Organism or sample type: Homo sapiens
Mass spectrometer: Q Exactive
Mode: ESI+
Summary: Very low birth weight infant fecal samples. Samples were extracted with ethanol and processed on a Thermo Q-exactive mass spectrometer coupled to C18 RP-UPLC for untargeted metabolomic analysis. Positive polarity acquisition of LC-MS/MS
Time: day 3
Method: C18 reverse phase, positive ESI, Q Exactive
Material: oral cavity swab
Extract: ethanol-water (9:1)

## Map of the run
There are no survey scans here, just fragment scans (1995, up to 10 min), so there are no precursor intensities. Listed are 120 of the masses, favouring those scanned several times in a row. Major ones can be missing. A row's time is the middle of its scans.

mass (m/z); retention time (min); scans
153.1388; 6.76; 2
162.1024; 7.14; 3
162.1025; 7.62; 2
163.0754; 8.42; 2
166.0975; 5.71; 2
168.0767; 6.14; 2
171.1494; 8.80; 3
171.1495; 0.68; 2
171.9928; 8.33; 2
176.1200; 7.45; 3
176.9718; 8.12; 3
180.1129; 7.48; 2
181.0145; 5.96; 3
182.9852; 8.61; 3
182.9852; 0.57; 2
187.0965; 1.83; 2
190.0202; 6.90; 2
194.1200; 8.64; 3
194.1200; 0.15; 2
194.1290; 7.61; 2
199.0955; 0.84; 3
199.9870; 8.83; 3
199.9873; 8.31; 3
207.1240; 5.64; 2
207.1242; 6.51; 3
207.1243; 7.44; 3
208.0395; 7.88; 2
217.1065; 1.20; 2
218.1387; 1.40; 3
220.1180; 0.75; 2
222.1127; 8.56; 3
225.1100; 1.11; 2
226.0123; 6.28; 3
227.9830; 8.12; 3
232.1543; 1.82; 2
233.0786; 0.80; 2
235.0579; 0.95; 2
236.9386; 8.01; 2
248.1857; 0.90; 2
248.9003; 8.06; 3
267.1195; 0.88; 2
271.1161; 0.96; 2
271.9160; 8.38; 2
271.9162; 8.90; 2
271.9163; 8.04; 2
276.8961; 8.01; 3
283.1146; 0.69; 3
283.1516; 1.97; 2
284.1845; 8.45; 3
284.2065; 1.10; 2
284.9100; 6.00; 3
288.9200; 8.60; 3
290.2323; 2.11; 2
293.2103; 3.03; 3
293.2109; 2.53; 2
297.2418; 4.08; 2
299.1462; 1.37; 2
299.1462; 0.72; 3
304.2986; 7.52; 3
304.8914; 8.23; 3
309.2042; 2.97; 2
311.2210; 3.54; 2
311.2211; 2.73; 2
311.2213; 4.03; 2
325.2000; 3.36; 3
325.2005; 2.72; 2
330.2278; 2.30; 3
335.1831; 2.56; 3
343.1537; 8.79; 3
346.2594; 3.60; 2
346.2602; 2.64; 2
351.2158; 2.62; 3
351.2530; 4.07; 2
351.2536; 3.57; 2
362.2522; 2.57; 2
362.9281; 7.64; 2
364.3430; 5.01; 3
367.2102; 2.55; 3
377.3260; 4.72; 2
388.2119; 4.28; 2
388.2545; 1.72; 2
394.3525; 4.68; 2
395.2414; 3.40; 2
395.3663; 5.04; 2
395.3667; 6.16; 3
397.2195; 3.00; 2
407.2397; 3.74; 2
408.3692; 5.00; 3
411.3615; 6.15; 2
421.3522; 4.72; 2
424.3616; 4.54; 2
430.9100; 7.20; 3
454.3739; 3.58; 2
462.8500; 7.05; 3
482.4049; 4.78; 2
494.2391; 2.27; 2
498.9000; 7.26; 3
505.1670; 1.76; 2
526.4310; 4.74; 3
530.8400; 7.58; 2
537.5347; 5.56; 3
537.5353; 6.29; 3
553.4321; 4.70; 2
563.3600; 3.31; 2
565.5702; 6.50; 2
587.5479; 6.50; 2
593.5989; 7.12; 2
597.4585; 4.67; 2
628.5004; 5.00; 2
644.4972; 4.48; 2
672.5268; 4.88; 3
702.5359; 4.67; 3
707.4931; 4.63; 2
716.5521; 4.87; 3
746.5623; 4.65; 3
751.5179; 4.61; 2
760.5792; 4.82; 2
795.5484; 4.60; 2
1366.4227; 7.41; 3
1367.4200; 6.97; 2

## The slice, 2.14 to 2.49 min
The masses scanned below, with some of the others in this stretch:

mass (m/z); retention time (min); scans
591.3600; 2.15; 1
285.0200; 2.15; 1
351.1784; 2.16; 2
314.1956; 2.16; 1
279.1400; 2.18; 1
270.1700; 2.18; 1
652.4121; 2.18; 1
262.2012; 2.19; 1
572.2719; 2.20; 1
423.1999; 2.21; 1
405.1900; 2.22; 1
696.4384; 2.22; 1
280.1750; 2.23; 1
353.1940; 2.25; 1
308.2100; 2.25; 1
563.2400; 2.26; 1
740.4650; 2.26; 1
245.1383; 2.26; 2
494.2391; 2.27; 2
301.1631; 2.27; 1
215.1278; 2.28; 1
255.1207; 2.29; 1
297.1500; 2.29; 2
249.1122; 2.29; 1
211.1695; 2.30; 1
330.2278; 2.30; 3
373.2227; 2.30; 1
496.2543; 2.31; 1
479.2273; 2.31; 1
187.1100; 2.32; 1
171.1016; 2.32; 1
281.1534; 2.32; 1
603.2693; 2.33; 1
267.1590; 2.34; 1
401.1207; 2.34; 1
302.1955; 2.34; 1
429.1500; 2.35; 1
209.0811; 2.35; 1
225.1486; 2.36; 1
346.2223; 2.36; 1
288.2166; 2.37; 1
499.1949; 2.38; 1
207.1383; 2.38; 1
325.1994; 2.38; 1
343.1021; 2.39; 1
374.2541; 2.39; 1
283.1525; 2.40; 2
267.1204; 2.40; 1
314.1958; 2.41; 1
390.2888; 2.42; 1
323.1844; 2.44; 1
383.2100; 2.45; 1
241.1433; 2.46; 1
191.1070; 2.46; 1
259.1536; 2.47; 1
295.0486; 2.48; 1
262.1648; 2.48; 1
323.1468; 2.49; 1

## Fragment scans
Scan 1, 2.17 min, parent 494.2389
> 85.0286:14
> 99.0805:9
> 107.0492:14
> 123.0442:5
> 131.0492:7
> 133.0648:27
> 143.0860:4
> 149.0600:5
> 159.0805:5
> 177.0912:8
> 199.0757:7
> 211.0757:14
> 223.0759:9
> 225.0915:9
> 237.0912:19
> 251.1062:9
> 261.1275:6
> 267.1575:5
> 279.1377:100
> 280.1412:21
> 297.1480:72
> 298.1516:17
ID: Assigned product ions: 297.1480 C19H21O3+, 237.0912 C16H13O2+, 211.0757 C14H11O2+, 133.0648 C9H9O+, 107.0492 C7H7O+, 85.0286 C4H5O2+. C25H36NO9+; most likely C25H32O9 as [M+NH4]+. No structure assigned.

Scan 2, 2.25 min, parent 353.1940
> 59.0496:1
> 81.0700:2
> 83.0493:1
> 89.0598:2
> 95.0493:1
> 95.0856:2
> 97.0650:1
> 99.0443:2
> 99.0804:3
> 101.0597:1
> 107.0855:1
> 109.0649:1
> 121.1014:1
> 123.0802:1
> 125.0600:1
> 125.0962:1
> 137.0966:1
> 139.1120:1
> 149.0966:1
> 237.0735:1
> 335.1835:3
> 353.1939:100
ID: Neutral losses: H2O to 335.1835. C17H30NaO6+; most likely C17H30O6 as [M+Na]+. No structure assigned. This scan alone may not settle the call.

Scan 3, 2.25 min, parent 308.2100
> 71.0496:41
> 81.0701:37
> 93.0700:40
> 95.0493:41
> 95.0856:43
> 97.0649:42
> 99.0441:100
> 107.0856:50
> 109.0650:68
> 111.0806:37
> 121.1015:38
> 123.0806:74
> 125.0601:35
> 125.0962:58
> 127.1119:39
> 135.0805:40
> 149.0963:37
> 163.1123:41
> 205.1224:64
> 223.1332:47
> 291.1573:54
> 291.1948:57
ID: Small ions: 121.1015 C9H13+, 107.0856 C8H11+, 95.0856 C7H11+, 93.0700 C7H9+, 81.0701 C6H9+.

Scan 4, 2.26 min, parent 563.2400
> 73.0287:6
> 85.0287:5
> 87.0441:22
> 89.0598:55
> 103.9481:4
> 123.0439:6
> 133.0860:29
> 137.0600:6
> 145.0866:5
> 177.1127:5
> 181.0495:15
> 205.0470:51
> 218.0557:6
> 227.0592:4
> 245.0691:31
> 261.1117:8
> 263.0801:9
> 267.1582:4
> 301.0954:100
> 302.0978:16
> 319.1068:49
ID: Small ions: 89.0598 C4H9O2+, 87.0441 C4H7O2+, 73.0287 C3H5O2+. Commonly read as 89.0598 (polyethylene glycol unit), though other structures fit.

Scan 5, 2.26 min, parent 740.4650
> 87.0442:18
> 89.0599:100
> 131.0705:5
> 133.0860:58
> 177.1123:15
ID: Likely HO-PEG16-OH, OCCOCCOCCOCCOCCOCCOCCOCCOCCOCCOCCOCCOCCOCCOCCOCCO (C32H66O17, [M+NH4]+). Likely class: Organooxygen compounds.
Structure candidates for C32H66O17 [M+NH4]+, most likely first:
HO-PEG16-OH, OCCOCCOCCOCCOCCOCCOCCOCCOCCOCCOCCOCCOCCOCCOCCOCCO, p=84%
something else, p=16%

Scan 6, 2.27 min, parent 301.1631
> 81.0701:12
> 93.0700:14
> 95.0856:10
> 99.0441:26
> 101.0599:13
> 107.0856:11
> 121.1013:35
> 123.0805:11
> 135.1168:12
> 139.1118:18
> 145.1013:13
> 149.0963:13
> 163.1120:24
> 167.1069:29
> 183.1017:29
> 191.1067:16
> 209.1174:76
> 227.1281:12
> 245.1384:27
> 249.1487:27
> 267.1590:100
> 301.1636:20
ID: Neutral losses: C6H10O5 to 139.1118, C6H12O6 to 121.1013. Composition C15H25O6+; not identified further.

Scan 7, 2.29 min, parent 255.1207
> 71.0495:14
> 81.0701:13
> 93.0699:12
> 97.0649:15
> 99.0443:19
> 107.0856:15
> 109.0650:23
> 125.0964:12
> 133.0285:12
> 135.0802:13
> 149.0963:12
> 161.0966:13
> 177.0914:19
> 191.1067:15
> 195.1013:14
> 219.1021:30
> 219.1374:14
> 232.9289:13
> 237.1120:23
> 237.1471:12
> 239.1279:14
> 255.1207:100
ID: Composition C13H19O5+; not identified further. Another ion of the same compound would help confirm this.

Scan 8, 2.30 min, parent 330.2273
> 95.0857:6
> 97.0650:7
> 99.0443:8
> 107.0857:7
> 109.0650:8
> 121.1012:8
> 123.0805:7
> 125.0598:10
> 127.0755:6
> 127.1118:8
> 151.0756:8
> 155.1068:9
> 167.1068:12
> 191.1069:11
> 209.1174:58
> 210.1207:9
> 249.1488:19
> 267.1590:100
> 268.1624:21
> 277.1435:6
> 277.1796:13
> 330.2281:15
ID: Assigned product ions: 267.1590 C15H23O4+, 249.1488 C15H21O3+. C17H32NO5+; most likely C17H28O5 as [M+NH4]+. No structure assigned.
Structure candidates for C17H28O5 [M+NH4]+, most likely first:
Arteether, CCOC1OC2OC3(C)CCC4C(C)CCC(C1C)C24OO3, p=22%
something else, p=78%

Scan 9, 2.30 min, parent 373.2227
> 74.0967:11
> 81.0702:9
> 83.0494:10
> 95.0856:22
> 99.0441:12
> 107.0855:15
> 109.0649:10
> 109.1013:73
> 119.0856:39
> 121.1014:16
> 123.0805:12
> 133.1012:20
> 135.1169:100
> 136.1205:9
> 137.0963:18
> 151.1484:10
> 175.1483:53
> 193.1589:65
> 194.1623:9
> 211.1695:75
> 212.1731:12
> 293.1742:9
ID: Neutral losses: C6H10O5 to 211.1695, C6H12O6 to 193.1589. Peaks explained: 211.1695 C13H23O2+, 135.1169 C10H15+, 109.1013 C8H13+. C19H33O7+; most likely C19H32O7 as [M+H]+. No structure assigned. Likely class: Fatty Acyls.
Structure candidates for C19H32O7 [M+H]+, most likely first:
CC1=CC(=O)CC(C)(C)C1CCC(C)OC1OC(CO)C(O)C(O)C1O, p=12%
something else, p=88%

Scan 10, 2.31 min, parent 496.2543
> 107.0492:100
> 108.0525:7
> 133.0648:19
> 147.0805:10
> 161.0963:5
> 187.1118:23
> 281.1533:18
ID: Tentatively OCC1OC(OC(CCc2ccc(O)cc2)CC(O)CCc2ccc(O)cc2)C(O)C(O)C1O or a related isomer (C25H34O9, [M+NH4]+).

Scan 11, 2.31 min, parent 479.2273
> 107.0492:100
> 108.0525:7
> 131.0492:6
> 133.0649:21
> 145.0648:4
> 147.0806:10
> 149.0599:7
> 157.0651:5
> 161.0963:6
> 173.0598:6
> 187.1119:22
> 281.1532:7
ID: Appears at about the same time as scan 10, and the two masses fit one molecule, C25H34O9, as [M+NH4]+ there and [M+H]+ here. Fragment formulas: 281.1532 C19H21O2+, 187.1119 C13H15O+, 149.0599 C9H9O2+, 147.0806 C10H11O+, 133.0649 C9H9O+, 107.0492 C7H7O+. Tentatively OCC1OC(OC(CCc2ccc(O)cc2)CC(O)CCc2ccc(O)cc2)C(O)C(O)C1O or a related isomer (C25H34O9, [M+H]+).
Structure candidates for C25H34O9 [M+H]+, most likely first:
OCC1OC(OC(CCc2ccc(O)cc2)CC(O)CCc2ccc(O)cc2)C(O)C(O)C1O, p=24%
something else, p=76%

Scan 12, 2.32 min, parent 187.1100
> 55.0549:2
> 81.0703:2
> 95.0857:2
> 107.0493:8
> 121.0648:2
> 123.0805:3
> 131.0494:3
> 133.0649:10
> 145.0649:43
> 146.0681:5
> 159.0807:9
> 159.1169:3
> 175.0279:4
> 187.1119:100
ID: C13H15O+; most likely C13H14O as [M+H]+. No structure assigned.

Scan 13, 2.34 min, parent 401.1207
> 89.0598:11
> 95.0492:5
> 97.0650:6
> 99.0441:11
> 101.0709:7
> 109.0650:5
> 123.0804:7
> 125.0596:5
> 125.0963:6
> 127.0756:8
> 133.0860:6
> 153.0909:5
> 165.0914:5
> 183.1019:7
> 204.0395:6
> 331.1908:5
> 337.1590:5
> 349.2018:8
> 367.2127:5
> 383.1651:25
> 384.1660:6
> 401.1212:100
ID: C19H22NaO8+; most likely C19H22O8 as [M+Na]+. No structure assigned. This scan alone may not settle the call.

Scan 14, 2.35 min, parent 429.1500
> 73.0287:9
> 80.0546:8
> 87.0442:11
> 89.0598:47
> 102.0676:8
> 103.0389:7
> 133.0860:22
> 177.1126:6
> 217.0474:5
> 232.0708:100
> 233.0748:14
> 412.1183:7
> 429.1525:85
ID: C21H26NaO8+; most likely C21H26O8 as [M+Na]+. No structure assigned.
Structure candidates for C21H26O8 [M+Na]+, most likely first:
COc1cc(C(O)C(CO)Oc2c(OC)cc(C=CCO)cc2OC)ccc1O, p=47%
something else, p=53%

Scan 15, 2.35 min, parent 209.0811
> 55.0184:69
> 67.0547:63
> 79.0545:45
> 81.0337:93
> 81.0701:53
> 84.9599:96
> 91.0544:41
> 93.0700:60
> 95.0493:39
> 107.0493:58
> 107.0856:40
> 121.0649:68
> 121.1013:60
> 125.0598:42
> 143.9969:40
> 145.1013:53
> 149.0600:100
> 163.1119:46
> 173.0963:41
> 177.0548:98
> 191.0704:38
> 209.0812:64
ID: Neutral losses: H2O to 191.0704, CH4O to 177.0548, C2H4O2 to 149.0600. Composition C11H13O4+; not identified further.
Structure candidates, most likely first:
Genipin, COC(=O)C1=COC(O)C2C(CO)=CCC12 as [M+H-H2O]+, p=27%
Sinapaldehyde, COc1cc(C=CC=O)cc(OC)c1O as [M+H]+, p=13%
COC(=O)C1=COCC2C(C=O)=CCC12 as [M+H]+, p=4%
COC(=O)C1=CC2CC1C=C2C(=O)OC as [M+H]+, p=3%
COC(=O)C1=COC2OCC3=CCC1C32 as [M+H]+, p=3%
something else, p=50%

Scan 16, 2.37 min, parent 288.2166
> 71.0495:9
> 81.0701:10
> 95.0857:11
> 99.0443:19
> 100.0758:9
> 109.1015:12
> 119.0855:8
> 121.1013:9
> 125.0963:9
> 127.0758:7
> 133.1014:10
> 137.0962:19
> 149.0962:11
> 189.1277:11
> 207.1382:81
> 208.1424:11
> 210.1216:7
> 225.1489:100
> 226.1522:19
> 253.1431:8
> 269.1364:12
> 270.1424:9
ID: Assigned product ions: 225.1489 C13H21O3+, 207.1382 C13H19O2+, 99.0443 C5H7O2+. C15H30NO4+; most likely C15H26O4 as [M+NH4]+. No structure assigned.

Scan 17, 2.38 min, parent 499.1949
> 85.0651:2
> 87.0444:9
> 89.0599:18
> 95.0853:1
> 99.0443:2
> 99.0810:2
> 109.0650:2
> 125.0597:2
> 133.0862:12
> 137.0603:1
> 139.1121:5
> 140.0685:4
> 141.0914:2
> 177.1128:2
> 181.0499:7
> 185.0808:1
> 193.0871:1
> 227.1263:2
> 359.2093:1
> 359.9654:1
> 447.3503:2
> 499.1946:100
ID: C25H32NaO9+; most likely C25H32O9 as [M+Na]+. No structure assigned. Another ion of the same compound would help confirm this.

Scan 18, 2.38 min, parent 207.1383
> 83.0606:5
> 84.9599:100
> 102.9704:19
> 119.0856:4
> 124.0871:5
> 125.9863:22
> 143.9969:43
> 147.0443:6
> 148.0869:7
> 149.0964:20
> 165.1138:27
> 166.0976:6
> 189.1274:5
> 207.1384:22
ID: Fragment formulas: 189.1274 C13H17O+, 149.0964 C10H13O+, 119.0856 C9H11+. C13H19O2+; most likely C13H18O2 as [M+H]+. No structure assigned. Much of the strong signal is not assigned to this ion.

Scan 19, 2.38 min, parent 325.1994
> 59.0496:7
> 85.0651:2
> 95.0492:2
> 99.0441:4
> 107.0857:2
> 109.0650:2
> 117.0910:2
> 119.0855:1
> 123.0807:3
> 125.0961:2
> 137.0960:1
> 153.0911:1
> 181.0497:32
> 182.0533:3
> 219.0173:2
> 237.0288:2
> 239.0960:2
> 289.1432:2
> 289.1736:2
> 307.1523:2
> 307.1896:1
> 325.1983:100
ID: Tentative composition C18H29O5+. This scan alone may not settle the call.

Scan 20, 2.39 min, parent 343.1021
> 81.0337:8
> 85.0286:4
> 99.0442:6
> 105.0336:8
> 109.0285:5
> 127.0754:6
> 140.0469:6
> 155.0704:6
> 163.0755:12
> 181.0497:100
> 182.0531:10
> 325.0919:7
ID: Neutral losses: C6H10O5 to 181.0497. Fragments: 181.0497 C9H9O4+, 163.0755 C10H11O2+. Tentatively COc1cc(C(=O)OCC2OC(O)C(O)C(O)C2O)cc(OC)c1O or a related isomer (C15H20O10, [M+H-H2O]+). Likely class: Tannins.

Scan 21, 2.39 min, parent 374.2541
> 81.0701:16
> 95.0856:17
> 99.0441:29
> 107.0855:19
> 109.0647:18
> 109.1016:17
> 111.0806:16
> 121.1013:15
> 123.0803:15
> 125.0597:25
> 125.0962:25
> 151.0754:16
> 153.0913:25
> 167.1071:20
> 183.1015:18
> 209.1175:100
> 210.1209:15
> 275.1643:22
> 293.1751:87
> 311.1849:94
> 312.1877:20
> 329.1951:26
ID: Neutral losses: C2H7N to 329.1951. Fragment formulas: 311.1849 C17H27O5+, 293.1751 C17H25O4+, 99.0441 C5H7O2+. C19H36NO6+; most likely C19H32O6 as [M+NH4]+. No structure assigned.

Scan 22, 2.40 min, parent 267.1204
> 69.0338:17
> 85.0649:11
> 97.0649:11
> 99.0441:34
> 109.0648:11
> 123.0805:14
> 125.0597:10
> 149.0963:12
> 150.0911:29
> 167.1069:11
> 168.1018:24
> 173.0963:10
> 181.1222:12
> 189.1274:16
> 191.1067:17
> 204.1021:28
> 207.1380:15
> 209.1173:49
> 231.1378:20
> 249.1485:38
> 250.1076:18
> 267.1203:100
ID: Fragment formulas: 209.1173 C12H17O3+, 99.0441 C5H7O2+, 69.0338 C4H5O+. C12H20NaO5+; most likely C12H20O5 as [M+Na]+. No structure assigned.

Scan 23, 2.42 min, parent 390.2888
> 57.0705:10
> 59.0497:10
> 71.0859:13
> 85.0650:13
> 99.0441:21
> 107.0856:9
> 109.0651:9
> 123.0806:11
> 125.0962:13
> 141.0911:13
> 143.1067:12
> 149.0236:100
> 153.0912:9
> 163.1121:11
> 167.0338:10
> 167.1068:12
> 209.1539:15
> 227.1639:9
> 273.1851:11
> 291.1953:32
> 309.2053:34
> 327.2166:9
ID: Small ions: 107.0856 C8H11+, 71.0859 C5H11+, 59.0497 C3H7O+, 57.0705 C4H9+.

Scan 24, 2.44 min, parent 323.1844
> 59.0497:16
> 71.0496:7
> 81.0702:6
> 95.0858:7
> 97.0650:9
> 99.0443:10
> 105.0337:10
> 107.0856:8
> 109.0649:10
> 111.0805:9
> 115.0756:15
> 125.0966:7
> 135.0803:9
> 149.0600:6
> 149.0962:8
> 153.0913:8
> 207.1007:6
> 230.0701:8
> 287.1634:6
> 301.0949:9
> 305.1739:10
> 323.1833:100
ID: Neutral losses: H2O to 305.1739, 2 H2O to 287.1634. Composition C18H27O5+; not identified further. This scan alone may not settle the call.

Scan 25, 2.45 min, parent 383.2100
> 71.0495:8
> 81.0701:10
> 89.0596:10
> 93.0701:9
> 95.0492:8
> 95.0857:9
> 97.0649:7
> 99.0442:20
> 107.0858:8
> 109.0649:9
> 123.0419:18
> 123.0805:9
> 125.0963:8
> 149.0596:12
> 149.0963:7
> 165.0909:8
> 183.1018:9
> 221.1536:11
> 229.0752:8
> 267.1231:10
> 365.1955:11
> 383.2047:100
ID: Small ions: 107.0858 C8H11+, 95.0857 C7H11+, 93.0701 C7H9+, 89.0596 C4H9O2+, 81.0701 C6H9+. Commonly read as 89.0596 (polyethylene glycol unit), though other structures fit. Ranked ion formulas (unconfirmed): C21H27N4O3+, score 0.10.

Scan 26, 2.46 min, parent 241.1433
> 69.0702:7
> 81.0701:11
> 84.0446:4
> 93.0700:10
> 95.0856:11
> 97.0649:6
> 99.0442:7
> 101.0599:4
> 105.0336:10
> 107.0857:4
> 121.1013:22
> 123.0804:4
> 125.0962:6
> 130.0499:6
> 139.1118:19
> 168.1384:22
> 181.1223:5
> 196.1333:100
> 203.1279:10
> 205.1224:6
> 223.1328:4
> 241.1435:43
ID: Neutral losses: C6H10O4 to 95.0856. Fragments: 139.1118 C9H15O+, 121.1013 C9H13+. Tentative composition C13H21O4+. Much of the strong signal is not assigned to this ion.

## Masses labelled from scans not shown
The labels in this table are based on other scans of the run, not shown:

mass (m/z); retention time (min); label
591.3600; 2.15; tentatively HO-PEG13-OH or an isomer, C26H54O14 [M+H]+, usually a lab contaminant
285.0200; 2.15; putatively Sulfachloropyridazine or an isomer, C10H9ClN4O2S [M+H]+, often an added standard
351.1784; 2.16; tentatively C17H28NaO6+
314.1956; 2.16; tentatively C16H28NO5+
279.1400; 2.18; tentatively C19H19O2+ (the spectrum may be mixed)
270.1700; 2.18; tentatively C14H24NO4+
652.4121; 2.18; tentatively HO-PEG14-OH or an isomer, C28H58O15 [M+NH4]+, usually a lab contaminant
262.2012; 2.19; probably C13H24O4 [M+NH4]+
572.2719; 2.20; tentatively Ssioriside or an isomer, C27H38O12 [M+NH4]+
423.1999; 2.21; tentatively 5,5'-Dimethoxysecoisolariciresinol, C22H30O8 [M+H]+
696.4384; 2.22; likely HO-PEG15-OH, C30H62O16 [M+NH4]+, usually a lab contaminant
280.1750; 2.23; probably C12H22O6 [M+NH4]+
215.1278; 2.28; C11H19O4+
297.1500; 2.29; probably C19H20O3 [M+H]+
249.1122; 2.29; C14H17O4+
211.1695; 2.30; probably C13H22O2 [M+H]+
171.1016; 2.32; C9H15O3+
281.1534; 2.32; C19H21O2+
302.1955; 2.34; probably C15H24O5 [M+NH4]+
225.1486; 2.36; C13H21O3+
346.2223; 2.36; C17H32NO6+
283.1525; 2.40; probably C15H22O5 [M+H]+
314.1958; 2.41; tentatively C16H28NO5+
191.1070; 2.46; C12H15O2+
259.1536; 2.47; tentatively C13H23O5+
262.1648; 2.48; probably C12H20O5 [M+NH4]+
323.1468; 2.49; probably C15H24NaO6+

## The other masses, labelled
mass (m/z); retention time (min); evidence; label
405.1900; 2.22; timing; probably [M+H-H2O]+ of the molecule that gives 423.1999 (tentatively 5,5'-Dimethoxysecoisolariciresinol)
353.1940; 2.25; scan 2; probably C17H30O6 [M+Na]+
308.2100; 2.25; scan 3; unassigned
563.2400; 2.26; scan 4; unassigned
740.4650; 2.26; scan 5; likely HO-PEG16-OH, C32H66O17 [M+NH4]+, usually a lab contaminant
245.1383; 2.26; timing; probably [M+H-H2O]+ of the molecule that gives 280.1750 (C12H22O6)
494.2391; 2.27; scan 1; probably C25H32O9 [M+NH4]+
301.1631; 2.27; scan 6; C15H25O6+
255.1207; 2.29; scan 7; probably C13H19O5+
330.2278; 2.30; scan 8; probably C17H28O5 [M+NH4]+
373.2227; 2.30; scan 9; probably C19H32O7 [M+H]+
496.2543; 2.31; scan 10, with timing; probably [M+NH4]+ of the molecule that gives 479.2273 (C25H34O9)
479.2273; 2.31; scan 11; tentatively OCC1OC(OC(CCc2ccc(O)cc2)CC(O)CCc2ccc(O)cc2)C(O)C(O)C1O or an isomer, C25H34O9 [M+H]+
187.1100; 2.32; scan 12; probably C13H14O [M+H]+
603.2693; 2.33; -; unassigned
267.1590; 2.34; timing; probably [M+H-H2O]+ of the molecule that gives 302.1955 (C15H24O5)
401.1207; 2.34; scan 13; probably C19H22O8 [M+Na]+
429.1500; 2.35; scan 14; probably C21H26O8 [M+Na]+
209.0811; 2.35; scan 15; C11H13O4+
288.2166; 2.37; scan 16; probably C15H26O4 [M+NH4]+
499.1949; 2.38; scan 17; probably C25H32O9 [M+Na]+
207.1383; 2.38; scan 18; probably C13H18O2 [M+H]+ (the spectrum may be mixed)
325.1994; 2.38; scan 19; tentatively C18H29O5+
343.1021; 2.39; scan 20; tentatively COc1cc(C(=O)OCC2OC(O)C(O)C(O)C2O)cc(OC)c1O or an isomer, C15H20O10 [M+H-H2O]+
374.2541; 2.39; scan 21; probably C19H32O6 [M+NH4]+
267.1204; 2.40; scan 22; probably C12H20O5 [M+Na]+
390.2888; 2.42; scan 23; unassigned
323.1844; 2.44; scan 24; probably C18H27O5+
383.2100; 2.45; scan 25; unassigned
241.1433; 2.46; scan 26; tentatively C13H21O4+ (the spectrum may be mixed)
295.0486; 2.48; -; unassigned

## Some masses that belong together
- At 2.21 min, 2 masses probably come from one molecule, tentatively 5,5'-Dimethoxysecoisolariciresinol (C22H30O8): 423.1999 [M+H]+ and 405.1900 [M+H-H2O]+.
- At 2.23 min, 2 masses probably come from one molecule, C12H22O6: 280.1750 [M+NH4]+ and 245.1383 [M+H-H2O]+.
- At 2.31 min, 2 masses probably come from one molecule, tentatively OCC1OC(OC(CCc2ccc(O)cc2)CC(O)CCc2ccc(O)cc2)C(O)C(O)C1O or an isomer (C25H34O9): 479.2273 [M+H]+ and 496.2543 [M+NH4]+.
- At 2.34 min, 2 masses probably come from one molecule, C15H24O5: 302.1955 [M+NH4]+ and 267.1590 [M+H-H2O]+.